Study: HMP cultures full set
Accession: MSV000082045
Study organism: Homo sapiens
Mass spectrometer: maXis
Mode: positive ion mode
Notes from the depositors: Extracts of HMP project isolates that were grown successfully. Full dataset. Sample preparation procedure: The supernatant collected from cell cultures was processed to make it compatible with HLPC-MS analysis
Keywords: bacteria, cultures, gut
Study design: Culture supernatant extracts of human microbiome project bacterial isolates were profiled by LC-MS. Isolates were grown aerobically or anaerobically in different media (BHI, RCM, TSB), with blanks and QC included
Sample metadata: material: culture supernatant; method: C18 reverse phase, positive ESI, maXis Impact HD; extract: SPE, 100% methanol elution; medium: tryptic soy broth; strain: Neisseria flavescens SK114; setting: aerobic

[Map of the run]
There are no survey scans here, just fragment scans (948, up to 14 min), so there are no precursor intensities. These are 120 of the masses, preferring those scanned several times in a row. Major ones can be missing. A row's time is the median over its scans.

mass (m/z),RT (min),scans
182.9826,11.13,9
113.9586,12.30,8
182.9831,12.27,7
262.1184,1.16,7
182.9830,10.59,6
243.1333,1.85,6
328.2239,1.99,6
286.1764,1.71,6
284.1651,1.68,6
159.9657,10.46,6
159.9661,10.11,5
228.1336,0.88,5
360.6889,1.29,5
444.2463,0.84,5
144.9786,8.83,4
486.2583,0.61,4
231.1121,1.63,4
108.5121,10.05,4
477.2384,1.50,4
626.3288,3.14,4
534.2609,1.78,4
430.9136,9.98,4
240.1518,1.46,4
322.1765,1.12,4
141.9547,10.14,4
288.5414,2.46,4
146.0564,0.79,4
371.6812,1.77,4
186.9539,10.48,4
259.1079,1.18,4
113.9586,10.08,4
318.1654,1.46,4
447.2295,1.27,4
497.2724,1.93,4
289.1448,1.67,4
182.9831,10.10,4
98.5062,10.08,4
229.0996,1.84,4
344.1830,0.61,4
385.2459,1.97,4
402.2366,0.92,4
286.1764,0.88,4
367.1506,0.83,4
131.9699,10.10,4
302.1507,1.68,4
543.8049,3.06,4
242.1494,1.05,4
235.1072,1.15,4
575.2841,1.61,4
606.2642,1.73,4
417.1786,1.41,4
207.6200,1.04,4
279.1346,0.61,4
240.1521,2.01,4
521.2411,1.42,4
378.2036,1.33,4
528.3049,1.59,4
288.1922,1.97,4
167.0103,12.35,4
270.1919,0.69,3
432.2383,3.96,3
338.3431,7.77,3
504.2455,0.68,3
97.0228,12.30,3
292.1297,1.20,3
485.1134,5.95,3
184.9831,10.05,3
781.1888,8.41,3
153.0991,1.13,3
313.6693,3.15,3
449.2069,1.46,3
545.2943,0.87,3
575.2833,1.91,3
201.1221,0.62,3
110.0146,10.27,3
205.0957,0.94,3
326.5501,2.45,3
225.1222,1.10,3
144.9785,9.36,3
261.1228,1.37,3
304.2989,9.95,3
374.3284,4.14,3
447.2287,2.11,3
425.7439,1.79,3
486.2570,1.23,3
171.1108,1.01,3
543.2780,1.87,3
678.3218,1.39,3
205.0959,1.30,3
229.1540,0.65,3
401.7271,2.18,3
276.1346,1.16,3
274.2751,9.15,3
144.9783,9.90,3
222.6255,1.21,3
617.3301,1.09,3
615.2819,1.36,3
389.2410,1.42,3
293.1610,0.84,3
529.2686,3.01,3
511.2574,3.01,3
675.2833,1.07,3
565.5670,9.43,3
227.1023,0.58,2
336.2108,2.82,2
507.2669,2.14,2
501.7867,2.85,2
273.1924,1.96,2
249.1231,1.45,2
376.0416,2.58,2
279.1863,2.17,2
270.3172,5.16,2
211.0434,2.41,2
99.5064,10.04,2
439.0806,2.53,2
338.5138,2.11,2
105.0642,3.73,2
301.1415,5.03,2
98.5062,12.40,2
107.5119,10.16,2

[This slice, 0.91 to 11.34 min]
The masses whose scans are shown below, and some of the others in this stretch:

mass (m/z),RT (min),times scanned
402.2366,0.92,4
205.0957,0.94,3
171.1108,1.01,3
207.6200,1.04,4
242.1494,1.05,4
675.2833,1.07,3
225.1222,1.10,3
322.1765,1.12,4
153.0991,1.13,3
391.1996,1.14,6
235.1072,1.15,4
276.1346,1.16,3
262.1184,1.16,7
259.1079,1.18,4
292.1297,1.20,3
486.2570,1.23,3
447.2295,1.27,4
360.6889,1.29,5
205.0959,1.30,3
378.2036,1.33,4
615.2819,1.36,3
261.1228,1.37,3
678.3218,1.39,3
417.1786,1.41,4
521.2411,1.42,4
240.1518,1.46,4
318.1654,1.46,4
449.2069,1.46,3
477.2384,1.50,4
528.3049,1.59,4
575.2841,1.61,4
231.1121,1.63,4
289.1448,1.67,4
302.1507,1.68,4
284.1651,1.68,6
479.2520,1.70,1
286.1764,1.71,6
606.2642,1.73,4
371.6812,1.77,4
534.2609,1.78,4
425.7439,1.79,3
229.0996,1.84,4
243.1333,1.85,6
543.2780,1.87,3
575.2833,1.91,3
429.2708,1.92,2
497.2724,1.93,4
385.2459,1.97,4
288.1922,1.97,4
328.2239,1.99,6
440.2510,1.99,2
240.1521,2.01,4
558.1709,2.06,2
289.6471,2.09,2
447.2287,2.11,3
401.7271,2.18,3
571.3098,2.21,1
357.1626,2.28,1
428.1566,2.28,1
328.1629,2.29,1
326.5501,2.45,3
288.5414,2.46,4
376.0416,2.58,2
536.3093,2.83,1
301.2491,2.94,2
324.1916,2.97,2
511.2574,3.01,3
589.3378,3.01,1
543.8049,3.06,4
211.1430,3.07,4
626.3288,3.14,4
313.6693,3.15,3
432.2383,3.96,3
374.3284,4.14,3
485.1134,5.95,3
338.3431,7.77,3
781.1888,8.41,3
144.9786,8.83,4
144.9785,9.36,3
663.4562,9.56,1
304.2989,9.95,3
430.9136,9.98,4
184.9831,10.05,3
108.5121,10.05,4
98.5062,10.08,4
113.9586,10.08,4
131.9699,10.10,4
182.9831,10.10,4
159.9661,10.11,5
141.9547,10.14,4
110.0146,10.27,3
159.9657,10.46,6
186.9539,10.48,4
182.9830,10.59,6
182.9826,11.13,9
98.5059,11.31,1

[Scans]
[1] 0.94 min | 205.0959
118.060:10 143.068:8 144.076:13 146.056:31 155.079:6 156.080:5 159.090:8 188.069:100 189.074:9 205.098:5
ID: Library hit: Tryptophan; C11H12N2O2; [M+H]+; NC(Cc1c[nH]c2ccccc12)C(=O)O. The isomer O=C(O)CNCc1c[nH]c2ccccc12 fits about as well.
Assigned peaks: m/z 188.069 C11H10NO2+ (loss of NH3) | m/z 205.098 C11H13N2O2+ precursor

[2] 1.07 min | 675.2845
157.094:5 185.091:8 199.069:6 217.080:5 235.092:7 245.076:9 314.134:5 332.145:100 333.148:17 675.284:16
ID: Likely formula C27H42N6O14 ([M+H]+, ion C27H43N6O14+). Estimated probability 0.98.
Assigned peaks: m/z 185.091 C8H13N2O3+ | m/z 314.134 C13H20N3O6+ | m/z 332.145 C13H22N3O7+ | m/z 675.284 C27H43N6O14+ precursor

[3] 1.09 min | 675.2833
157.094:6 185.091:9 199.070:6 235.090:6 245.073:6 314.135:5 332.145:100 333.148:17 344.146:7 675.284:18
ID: Likely formula C27H42N6O14 ([M+H]+, ion C27H43N6O14+). Estimated probability 0.96.
Assigned peaks: m/z 185.091 C8H13N2O3+ | m/z 245.073 C4H13N4O8+ | m/z 314.135 C13H20N3O6+ | m/z 332.145 C13H22N3O7+ | m/z 675.284 C27H43N6O14+ precursor

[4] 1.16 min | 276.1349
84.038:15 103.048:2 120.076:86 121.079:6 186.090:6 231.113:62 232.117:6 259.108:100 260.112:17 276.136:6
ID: Ion formula probably C14H18N3O3+. Estimated probability 0.54.
Assigned peaks: m/z 120.076 C3H10N3O2+ | m/z 186.090 C12H12NO+ (loss of C2H6N2O2) | m/z 231.113 C13H15N2O2+ (loss of CH3NO) | m/z 259.108 C14H15N2O3+ (loss of NH3) | m/z 276.136 C14H18N3O3+ precursor

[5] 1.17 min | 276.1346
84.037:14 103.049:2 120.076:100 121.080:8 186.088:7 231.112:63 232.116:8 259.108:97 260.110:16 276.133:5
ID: Ion formula probably C14H18N3O3+. Estimated probability 0.54.
Assigned peaks: m/z 120.076 C3H10N3O2+ | m/z 186.088 C7H12N3O3+ (loss of C7H6) | m/z 231.112 C13H15N2O2+ (loss of CH3NO) | m/z 259.108 C14H15N2O3+ (loss of NH3) | m/z 276.133 C14H18N3O3+ precursor

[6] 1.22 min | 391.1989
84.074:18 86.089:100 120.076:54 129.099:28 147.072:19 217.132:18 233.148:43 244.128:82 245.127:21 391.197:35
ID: Ion formula probably C22H28N2NaO3+. Much of the strong signal is not assigned to this ion.

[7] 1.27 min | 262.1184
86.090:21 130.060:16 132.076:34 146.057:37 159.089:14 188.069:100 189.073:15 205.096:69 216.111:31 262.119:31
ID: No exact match. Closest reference: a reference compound, CCC(=O)NC(Cc1c[nH]c2ccccc12)C(=O)O ([M+H]+ 261.1234), shifted by +0.9952 (+N -CH). Likely C13H15N3O3, observed as [M+H]+. The link is tentative.
Assigned peaks: m/z 130.060 C4H8N3O2+ | m/z 132.076 C4H10N3O2+ | m/z 146.057 C4H8N3O3+ | m/z 188.069 C11H10NO2+ (loss of C2H6N2O) | m/z 205.096 C11H13N2O2+ (loss of C2H3NO) | m/z 216.111 C12H14N3O+ (loss of CH2O2) | m/z 262.119 C13H16N3O3+ precursor

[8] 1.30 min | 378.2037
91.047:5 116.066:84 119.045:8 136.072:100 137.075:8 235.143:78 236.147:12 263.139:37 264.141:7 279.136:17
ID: Likely formula C19H27N3O5 ([M+H]+, ion C19H28N3O5+). Estimated probability 0.98.
Structure candidates for C19H27N3O5 [M+H]+, most likely first: Tyr-Val-Pro, CC(C)C(NC(=O)C(N)Cc1ccc(O)cc1)C(=O)N1CCCC1C(=O)O, p=0.15 | Val-Tyr-Pro, CC(C)C(N)C(=O)NC(Cc1ccc(O)cc1)C(=O)N1CCCC1C(=O)O, p=0.07 | none of these, p=0.78
Assigned peaks: m/z 119.045 C3H7N2O3+ | m/z 136.072 C3H10N3O3+ | m/z 235.143 C13H19N2O2+ | m/z 263.139 C14H19N2O3+ | m/z 279.136 C17H17N3O+•

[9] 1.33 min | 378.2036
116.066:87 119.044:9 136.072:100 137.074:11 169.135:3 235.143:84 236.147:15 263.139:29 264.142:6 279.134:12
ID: Likely formula C19H27N3O5 ([M+H]+, ion C19H28N3O5+). Estimated probability 0.98. Class: Carboxylic acids and derivatives.
Structure candidates for C19H27N3O5 [M+H]+, most likely first: Tyr-Val-Pro, CC(C)C(NC(=O)C(N)Cc1ccc(O)cc1)C(=O)N1CCCC1C(=O)O, p=0.15 | Val-Tyr-Pro, CC(C)C(N)C(=O)NC(Cc1ccc(O)cc1)C(=O)N1CCCC1C(=O)O, p=0.07 | none of these, p=0.78
Assigned peaks: m/z 119.044 C3H7N2O3+ | m/z 136.072 C3H10N3O3+ | m/z 235.143 C13H19N2O2+ | m/z 263.139 C14H19N2O3+ | m/z 279.134 C14H19N2O4+ (loss of C5H9NO)

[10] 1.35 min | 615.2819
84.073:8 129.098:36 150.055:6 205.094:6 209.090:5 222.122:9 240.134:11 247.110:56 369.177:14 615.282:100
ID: Likely formula C26H42N6O9S ([M+H]+, ion C26H43N6O9S+). Estimated probability 0.93.
Structure candidates for C26H42N6O9S [M+H]+, most likely first: CSCCC(NC(=O)C1CCCN1C(=O)C(CCC(=O)O)NC(=O)C(CCCCN)NC(=O)C1CCC(=O)N1)C(=O)O (in silico), p=0.23 | none of these, p=0.77
Assigned peaks: m/z 150.055 C8H8NO2+ | m/z 222.122 C11H16N3O2+ | m/z 240.134 C11H18N3O3+ | m/z 615.282 C26H43N6O9S+ precursor

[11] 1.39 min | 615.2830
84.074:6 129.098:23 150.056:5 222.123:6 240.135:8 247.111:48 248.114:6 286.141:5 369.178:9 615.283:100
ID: Likely formula C26H42N6O9S ([M+H]+, ion C26H43N6O9S+). Estimated probability 0.92.
Structure candidates for C26H42N6O9S [M+H]+, most likely first: CSCCC(NC(=O)C1CCCN1C(=O)C(CCC(=O)O)NC(=O)C(CCCCN)NC(=O)C1CCC(=O)N1)C(=O)O (in silico), p=0.23 | none of these, p=0.77
Assigned peaks: m/z 150.056 C8H8NO2+ | m/z 222.123 C11H16N3O2+ | m/z 240.135 C11H18N3O3+ | m/z 615.283 C26H43N6O9S+ precursor

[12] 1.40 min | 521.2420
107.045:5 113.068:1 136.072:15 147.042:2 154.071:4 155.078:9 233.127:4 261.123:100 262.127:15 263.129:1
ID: Composition C28H33N4O6+; not identified further. Estimated probability 1.00.
Assigned peaks: m/z 107.045 C2H7N2O3+ | m/z 136.072 C3H10N3O3+ | m/z 233.127 C13H17N2O2+ | m/z 261.123 C14H17N2O3+

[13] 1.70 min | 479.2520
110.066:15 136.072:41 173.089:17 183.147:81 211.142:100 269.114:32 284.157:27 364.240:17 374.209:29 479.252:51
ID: Likely formula C23H34N4O7 ([M+H]+, ion C23H35N4O7+). Estimated probability 0.96. Class: Polypeptides.
Structure candidates for C23H34N4O7 [M+H]+, most likely first: CCC(C)C(NC(=O)C1CCCN1)C(=O)NC(Cc1ccc(O)cc1)C(=O)NC(CO)C(=O)O (in silico), p=0.06 | CC(C)CC(NC(=O)C1CCCN1)C(=O)NC(Cc1ccc(O)cc1)C(=O)NC(CO)C(=O)O (in silico), p=0.04 | none of these, p=0.90
Assigned peaks: m/z 136.072 C3H10N3O3+ | m/z 183.147 C10H19N2O+ | m/z 211.142 C11H19N2O2+ | m/z 269.114 C12H17N2O5+ | m/z 374.209 C20H28N3O4+ | m/z 479.252 C23H35N4O7+ precursor

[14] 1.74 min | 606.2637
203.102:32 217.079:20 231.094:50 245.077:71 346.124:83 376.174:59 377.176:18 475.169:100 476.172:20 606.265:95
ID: Likely formula C24H39N5O13 ([M+H]+, ion C24H40N5O13+). Estimated probability 0.98.
Assigned peaks: m/z 203.102 C8H15N2O4+ | m/z 217.079 C6H11N5O4+• | m/z 231.094 C4H15N4O7+ | m/z 245.077 C9H13N2O6+ | m/z 346.124 C13H20N3O8+ | m/z 376.174 C20H26NO6+ | m/z 606.265 C24H40N5O13+ precursor

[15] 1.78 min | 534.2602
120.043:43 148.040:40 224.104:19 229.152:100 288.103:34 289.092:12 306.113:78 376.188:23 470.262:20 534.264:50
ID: Likely formula C22H39N5O8S ([M+H]+, ion C22H40N5O8S+). Estimated probability 0.93. Class: Polypeptides.
Assigned peaks: m/z 120.043 C7H6NO+

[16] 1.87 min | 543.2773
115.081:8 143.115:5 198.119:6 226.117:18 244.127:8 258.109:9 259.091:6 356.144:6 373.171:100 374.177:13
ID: Likely formula C23H38N6O9 ([M+H]+, ion C23H39N6O9+). Estimated probability 0.94.
Assigned peaks: m/z 226.117 C10H16N3O3+ | m/z 258.109 C10H16N3O5+ | m/z 356.144 C15H22N3O7+ | m/z 373.171 C15H25N4O7+

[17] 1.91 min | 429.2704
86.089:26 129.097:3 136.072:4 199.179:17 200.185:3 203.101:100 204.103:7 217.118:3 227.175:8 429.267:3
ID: Likely formula C20H36N4O6 ([M+H]+, ion C20H37N4O6+). Estimated probability 0.96.
Structure candidates for C20H36N4O6 [M+H]+, most likely first: CCC(C)C(NC(=O)C(N)CC(C)C)C(=O)N1CCCC1C(=O)NC(CO)C(=O)O (in silico), p=0.04 | CCC(C)C(N)C(=O)NC(C(=O)N1CCCC1C(=O)NC(CO)C(=O)O)C(C)CC (in silico), p=0.03 | CCC(C)C(N)C(=O)NC(CC(C)C)C(=O)N1CCCC1C(=O)NC(CO)C(=O)O (in silico), p=0.03 | none of these, p=0.90
Assigned peaks: m/z 199.179 C11H23N2O+ | m/z 203.101 C8H15N2O4+ | m/z 227.175 C12H23N2O2+ | m/z 429.267 C20H37N4O6+ precursor

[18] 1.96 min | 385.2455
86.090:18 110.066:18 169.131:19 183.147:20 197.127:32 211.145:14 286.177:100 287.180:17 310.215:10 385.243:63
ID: Likely formula C18H32N4O5 ([M+H]+, ion C18H33N4O5+). Estimated probability 0.95.
Structure candidates for C18H32N4O5 [M+H]+, most likely first: CC(C)CC(NC(=O)C1CCCN1C(=O)C(N)C(C)C)C(=O)NCC(=O)O (in silico), p=0.07 | CCC(C)C(NC(=O)C1CCCN1C(=O)C(N)C(C)C)C(=O)NCC(=O)O (in silico), p=0.04 | none of these, p=0.89
Assigned peaks: m/z 197.127 C10H17N2O2+ | m/z 211.145 C11H19N2O2+ | m/z 385.243 C18H33N4O5+ precursor

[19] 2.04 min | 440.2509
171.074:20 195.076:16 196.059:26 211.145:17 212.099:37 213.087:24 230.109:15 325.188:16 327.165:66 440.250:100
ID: Likely formula C20H33N5O6 ([M+H]+, ion C20H34N5O6+). Estimated probability 0.94.
Structure candidates for C20H33N5O6 [M+H]+, most likely first: CCC(C)C(N)C(=O)N1CCCC1C(=O)NC(CC(N)=O)C(=O)N1CCCC1C(=O)O (in silico), p=0.07 | CC(C)CC(N)C(=O)N1CCCC1C(=O)NC(CC(N)=O)C(=O)N1CCCC1C(=O)O (in silico), p=0.05 | none of these, p=0.88
Assigned peaks: m/z 171.074 C5H9N5O2+• | m/z 195.076 C9H11N2O3+ | m/z 211.145 C11H19N2O2+ | m/z 213.087 C9H13N2O4+ | m/z 327.165 C14H23N4O5+ | m/z 440.250 C20H34N5O6+ precursor

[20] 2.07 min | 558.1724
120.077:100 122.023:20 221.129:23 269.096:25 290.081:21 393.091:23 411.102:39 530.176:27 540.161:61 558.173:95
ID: Neutral losses: H2O to 540.161, CO to 530.176. Tentative formulas, best first: C29H29NNaO9+, score 0.58; C24H33NO12P+, score 0.37. The first would be C29H29NO9 as [M+Na]+. Under C29H29NNaO9+: fragments: 540.161 C29H27NNaO8+, 530.176 C28H29NNaO8+, 411.102 C20H20NaO8+, 393.091 C20H18NaO7+, 290.081 C18H12NO3+, 269.096 C20H13O+, 122.023 C6H4NO2+, 120.077 C6H11NNa+. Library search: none.

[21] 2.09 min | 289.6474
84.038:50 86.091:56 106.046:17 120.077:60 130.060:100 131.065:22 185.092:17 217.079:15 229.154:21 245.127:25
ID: No confident formula. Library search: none.

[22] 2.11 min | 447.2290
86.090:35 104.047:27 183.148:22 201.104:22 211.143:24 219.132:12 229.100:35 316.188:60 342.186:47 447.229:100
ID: Ion formula probably C19H35N4O6S+. Estimated probability 0.59.
Assigned peaks: m/z 183.148 C10H19N2O+ | m/z 201.104 C9H17N2OS+ | m/z 211.143 C11H19N2O2+ | m/z 219.132 C9H19N2O4+ | m/z 342.186 C16H28N3O3S+ | m/z 447.229 C19H35N4O6S+ precursor

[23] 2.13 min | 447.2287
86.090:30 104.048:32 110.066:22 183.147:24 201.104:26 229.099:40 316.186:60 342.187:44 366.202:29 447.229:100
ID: Ion formula probably C19H35N4O6S+. Estimated probability 0.59.
Assigned peaks: m/z 183.147 C10H19N2O+ | m/z 201.104 C9H17N2OS+ | m/z 316.186 C14H26N3O5+ | m/z 447.229 C19H35N4O6S+ precursor

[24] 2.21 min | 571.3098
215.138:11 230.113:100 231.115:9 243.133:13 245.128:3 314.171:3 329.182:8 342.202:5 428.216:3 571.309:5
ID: Likely formula C25H42N6O9 ([M+H]+, ion C25H43N6O9+). Estimated probability 0.97.
Structure candidates for C25H42N6O9 [M+H]+, most likely first: CCC(C)C(NC(=O)C(N)CCC(=O)O)C(=O)NC(C(=O)N1CCCC1C(=O)NC(CC(N)=O)C(=O)O)C(C)C, p=0.49 | none of these, p=0.51
Assigned peaks: m/z 215.138 C10H19N2O3+ | m/z 230.113 C9H16N3O4+ | m/z 342.202 C16H28N3O5+ | m/z 571.309 C25H43N6O9+ precursor

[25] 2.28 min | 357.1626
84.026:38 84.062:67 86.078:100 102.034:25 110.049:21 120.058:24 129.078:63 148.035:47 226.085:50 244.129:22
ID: Small ions: 102.034 C7H4N+. No confident formula. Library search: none.

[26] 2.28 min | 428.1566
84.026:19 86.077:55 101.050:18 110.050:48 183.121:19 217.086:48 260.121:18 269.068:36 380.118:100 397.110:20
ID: No confident formula. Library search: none.

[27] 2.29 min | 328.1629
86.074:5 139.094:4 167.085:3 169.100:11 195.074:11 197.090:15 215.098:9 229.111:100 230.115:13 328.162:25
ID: Ion C16H21F3N3O+; neutral C16H20F3N3O, RDBE 7; structure open.
Assigned peaks: m/z 169.100 C13H13+ | m/z 195.074 C7H10F3N2O+ | m/z 197.090 C7H12F3N2O+ | m/z 229.111 C14H14FN2+ | m/z 328.162 C16H21F3N3O+ precursor

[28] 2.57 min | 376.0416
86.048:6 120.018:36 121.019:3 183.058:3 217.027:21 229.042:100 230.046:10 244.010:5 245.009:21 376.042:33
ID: Tentative formulas, best first: C16H14N3O4S2+, score 0.51. The first would be C16H13N3O4S2 as [M+H]+. Under C16H14N3O4S2+: fragments: 245.009 C13H9OS2+, 244.010 C9H10NO3S2+, 229.042 C12H9N2OS+. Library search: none.

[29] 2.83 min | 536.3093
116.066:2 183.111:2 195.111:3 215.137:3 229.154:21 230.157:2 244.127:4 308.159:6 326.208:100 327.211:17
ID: Likely formula C26H41N5O7 ([M+H]+, ion C26H42N5O7+). Estimated probability 0.97.
Structure candidates for C26H41N5O7 [M+H]+, most likely first: CCC(C)C(NC(=O)C1CCCN1C(=O)C1CCCN1C(=O)C(NC(=O)C1CCC(=O)N1)C(C)C)C(=O)O (in silico), p=0.10 | CC(C)CC(NC(=O)C1CCCN1C(=O)C1CCCN1C(=O)C(NC(=O)C1CCC(=O)N1)C(C)C)C(=O)O (in silico), p=0.06 | none of these, p=0.84
Assigned peaks: m/z 229.154 C11H21N2O3+ | m/z 244.127 C10H18N3O4+ | m/z 308.159 C15H22N3O4+

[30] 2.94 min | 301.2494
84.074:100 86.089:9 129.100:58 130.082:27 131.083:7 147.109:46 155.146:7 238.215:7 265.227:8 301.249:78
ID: Likely formula C16H32N2O3 ([M+H]+, ion C16H33N2O3+). Much of the strong signal is not assigned to this ion.

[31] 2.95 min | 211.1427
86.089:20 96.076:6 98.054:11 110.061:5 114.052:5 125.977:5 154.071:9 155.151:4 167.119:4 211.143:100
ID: Composition C11H19N2O2+; not identified further. This scan alone may not settle the call.

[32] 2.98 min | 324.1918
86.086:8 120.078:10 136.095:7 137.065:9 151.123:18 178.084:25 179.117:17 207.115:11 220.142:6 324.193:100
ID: Composition C16H26N3O4+; not identified further. This scan alone may not settle the call.

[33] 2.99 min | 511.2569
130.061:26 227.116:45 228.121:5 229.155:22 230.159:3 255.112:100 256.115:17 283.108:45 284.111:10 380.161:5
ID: Likely formula C27H34N4O6 ([M+H]+, ion C27H35N4O6+). Estimated probability 0.95.
Assigned peaks: m/z 130.061 C4H8N3O2+ | m/z 227.116 C14H15N2O+ | m/z 229.155 C11H21N2O3+ | m/z 255.112 C15H15N2O2+ | m/z 283.108 C16H15N2O3+

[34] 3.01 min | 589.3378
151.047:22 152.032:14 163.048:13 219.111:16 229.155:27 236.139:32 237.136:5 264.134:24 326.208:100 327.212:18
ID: Likely formula C29H44N6O7 ([M+H]+, ion C29H45N6O7+). Estimated probability 0.92.
Assigned peaks: m/z 219.111 C12H15N2O2+ | m/z 229.155 C11H21N2O3+ | m/z 236.139 C12H18N3O2+ | m/z 264.134 C13H18N3O3+

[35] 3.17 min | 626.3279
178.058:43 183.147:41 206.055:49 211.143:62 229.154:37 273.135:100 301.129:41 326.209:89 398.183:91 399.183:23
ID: Likely formula C31H43N7O7 ([M+H]+, ion C31H44N7O7+). Estimated probability 0.93.
Assigned peaks: m/z 206.055 C9H8N3O3+ | m/z 211.143 C11H19N2O2+ | m/z 229.154 C11H21N2O3+ | m/z 273.135 C14H17N4O2+ | m/z 398.183 C20H24N5O4+ | m/z 399.183 C17H27N4O7+

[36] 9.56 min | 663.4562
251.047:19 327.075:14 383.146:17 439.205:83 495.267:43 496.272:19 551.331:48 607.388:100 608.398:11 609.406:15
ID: C42H63O4P, [M+H]+: Tris(2,4-di-tert-butylphenyl)phosphate or an isomer (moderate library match). CC(C)(C)c1ccc(OP(=O)(Oc2ccc(C(C)(C)C)cc2C(C)(C)C)Oc2ccc(C(C)(C)C)cc2C(C)(C)C)c(C(C)(C)C)c1.
Assigned peaks: m/z 327.075 C18H16O4P+ | m/z 439.205 C26H32O4P+ | m/z 495.267 C30H40O4P+ | m/z 551.331 C34H48O4P+ | m/z 607.388 C38H56O4P+ (loss of C4H8) | m/z 608.398 C38H57O4P+•

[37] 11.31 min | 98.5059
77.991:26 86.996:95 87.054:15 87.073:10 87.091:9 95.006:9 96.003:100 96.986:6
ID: No confident formula. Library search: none.

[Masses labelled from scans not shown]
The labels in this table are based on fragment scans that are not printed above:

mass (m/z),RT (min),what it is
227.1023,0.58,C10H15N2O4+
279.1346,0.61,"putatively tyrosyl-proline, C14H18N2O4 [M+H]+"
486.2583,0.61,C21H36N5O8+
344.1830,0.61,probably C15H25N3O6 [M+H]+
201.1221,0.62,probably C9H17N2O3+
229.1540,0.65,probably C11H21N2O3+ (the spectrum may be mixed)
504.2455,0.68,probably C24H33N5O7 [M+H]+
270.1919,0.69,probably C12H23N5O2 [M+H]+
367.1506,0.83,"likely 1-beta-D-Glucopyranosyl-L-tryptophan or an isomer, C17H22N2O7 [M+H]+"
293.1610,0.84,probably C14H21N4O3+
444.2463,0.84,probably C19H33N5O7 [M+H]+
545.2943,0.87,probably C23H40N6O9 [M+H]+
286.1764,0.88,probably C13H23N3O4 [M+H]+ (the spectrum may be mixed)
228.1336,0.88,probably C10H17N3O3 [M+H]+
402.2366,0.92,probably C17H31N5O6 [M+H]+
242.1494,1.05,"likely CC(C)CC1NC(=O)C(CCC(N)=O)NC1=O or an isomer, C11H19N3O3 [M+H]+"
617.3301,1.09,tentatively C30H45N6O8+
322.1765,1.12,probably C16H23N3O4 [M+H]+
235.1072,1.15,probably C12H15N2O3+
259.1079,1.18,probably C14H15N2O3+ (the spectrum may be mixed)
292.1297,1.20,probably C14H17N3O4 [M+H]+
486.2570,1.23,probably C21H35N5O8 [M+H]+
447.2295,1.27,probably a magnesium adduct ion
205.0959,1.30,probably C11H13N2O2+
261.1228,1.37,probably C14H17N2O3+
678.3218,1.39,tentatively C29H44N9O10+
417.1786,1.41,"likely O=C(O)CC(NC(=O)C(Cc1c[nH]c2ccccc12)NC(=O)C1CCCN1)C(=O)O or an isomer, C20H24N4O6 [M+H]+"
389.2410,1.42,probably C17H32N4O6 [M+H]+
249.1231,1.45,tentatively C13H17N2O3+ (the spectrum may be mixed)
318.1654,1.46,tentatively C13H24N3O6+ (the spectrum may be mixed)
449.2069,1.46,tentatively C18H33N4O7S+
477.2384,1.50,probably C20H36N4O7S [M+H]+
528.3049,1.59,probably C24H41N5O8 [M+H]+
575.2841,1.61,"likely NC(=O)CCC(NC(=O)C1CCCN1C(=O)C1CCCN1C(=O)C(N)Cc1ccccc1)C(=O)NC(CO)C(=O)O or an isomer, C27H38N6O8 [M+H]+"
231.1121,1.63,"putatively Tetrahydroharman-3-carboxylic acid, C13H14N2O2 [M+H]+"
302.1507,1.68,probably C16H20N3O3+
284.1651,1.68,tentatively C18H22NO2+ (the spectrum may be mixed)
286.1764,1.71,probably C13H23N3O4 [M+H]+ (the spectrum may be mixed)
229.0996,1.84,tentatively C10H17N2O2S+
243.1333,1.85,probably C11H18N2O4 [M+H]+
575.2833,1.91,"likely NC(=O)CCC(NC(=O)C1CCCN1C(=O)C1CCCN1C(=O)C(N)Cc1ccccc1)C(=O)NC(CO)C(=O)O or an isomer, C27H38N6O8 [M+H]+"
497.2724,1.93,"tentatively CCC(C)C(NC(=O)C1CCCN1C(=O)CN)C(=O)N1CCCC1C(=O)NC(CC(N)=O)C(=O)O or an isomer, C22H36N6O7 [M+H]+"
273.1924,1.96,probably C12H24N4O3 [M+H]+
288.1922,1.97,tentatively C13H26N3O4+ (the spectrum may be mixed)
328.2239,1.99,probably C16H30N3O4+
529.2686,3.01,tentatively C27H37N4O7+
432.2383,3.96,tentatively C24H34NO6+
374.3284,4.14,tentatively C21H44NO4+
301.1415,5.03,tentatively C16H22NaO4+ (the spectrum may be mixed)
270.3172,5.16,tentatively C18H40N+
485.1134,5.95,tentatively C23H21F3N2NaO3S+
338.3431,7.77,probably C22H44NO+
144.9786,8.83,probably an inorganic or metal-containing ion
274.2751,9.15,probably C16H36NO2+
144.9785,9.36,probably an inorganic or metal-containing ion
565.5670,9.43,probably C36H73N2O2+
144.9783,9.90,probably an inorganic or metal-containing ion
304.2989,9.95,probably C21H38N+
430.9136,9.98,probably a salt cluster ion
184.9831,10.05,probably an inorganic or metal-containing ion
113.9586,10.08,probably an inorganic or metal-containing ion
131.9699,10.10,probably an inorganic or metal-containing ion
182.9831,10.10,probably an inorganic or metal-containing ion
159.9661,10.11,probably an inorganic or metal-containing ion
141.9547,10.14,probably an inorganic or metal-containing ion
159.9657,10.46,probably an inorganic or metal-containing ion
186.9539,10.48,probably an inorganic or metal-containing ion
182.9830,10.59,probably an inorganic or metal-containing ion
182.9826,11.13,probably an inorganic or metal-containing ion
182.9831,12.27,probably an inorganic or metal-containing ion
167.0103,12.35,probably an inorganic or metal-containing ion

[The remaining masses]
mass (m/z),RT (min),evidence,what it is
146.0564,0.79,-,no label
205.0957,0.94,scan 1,"putatively Tryptophan or an isomer, C11H12N2O2 [M+H]+"
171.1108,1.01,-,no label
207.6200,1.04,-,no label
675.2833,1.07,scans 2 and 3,probably C27H42N6O14 [M+H]+
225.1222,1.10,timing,probably [M+H-NH3]+ of the molecule that gives 242.1494 (likely CC(C)CC1NC(=O)C(CCC(N)=O)NC1=O or an isomer)
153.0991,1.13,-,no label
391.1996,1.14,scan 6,tentatively C22H28N2NaO3+ (the spectrum may be mixed)
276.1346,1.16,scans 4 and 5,tentatively C14H18N3O3+
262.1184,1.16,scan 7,probably C13H15N3O3 [M+H]+
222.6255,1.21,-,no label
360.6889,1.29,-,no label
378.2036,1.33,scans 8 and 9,probably C19H27N3O5 [M+H]+
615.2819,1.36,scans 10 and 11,probably C26H42N6O9S [M+H]+
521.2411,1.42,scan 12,C28H33N4O6+
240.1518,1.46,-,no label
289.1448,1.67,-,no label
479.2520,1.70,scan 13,probably C23H34N4O7 [M+H]+
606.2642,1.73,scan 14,probably C24H39N5O13 [M+H]+
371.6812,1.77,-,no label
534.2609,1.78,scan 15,probably C22H39N5O8S [M+H]+
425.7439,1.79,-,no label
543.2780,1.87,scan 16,probably C23H38N6O9 [M+H]+
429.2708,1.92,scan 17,probably C20H36N4O6 [M+H]+
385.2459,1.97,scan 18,probably C18H32N4O5 [M+H]+
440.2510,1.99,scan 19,probably C20H33N5O6 [M+H]+
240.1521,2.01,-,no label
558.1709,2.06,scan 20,no label
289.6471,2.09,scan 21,no label
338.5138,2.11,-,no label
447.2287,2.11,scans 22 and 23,tentatively C19H35N4O6S+
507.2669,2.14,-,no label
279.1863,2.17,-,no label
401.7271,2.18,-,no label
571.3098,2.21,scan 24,probably C25H42N6O9 [M+H]+
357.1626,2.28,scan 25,no label
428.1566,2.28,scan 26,no label
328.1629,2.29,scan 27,C16H21F3N3O+
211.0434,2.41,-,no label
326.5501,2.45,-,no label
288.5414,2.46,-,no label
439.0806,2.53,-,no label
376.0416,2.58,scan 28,no label
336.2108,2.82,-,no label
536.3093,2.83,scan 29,probably C26H41N5O7 [M+H]+
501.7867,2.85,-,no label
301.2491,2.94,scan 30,probably C16H32N2O3 [M+H]+ (the spectrum may be mixed)
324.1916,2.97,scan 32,probably C16H26N3O4+
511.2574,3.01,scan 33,probably C27H34N4O6 [M+H]+
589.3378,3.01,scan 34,probably C29H44N6O7 [M+H]+
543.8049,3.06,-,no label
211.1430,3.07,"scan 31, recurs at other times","probably C11H19N2O2+ (perhaps background, or a peak's tail)"
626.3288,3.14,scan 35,probably C31H43N7O7 [M+H]+
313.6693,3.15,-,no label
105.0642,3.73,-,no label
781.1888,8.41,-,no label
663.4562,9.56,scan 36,"tentatively Tris(2,4-di-tert-butylphenyl)phosphate or an isomer, C42H63O4P [M+H]+, usually a lab contaminant"
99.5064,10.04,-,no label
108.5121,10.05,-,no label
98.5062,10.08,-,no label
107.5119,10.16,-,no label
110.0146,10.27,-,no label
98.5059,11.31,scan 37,no label
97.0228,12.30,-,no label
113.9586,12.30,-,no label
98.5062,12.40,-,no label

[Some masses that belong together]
- At 1.05 min, 2 masses probably come from one molecule, likely CC(C)CC1NC(=O)C(CCC(N)=O)NC1=O or an isomer (C11H19N3O3): 242.1494 [M+H]+ and 225.1222 [M+H-NH3]+.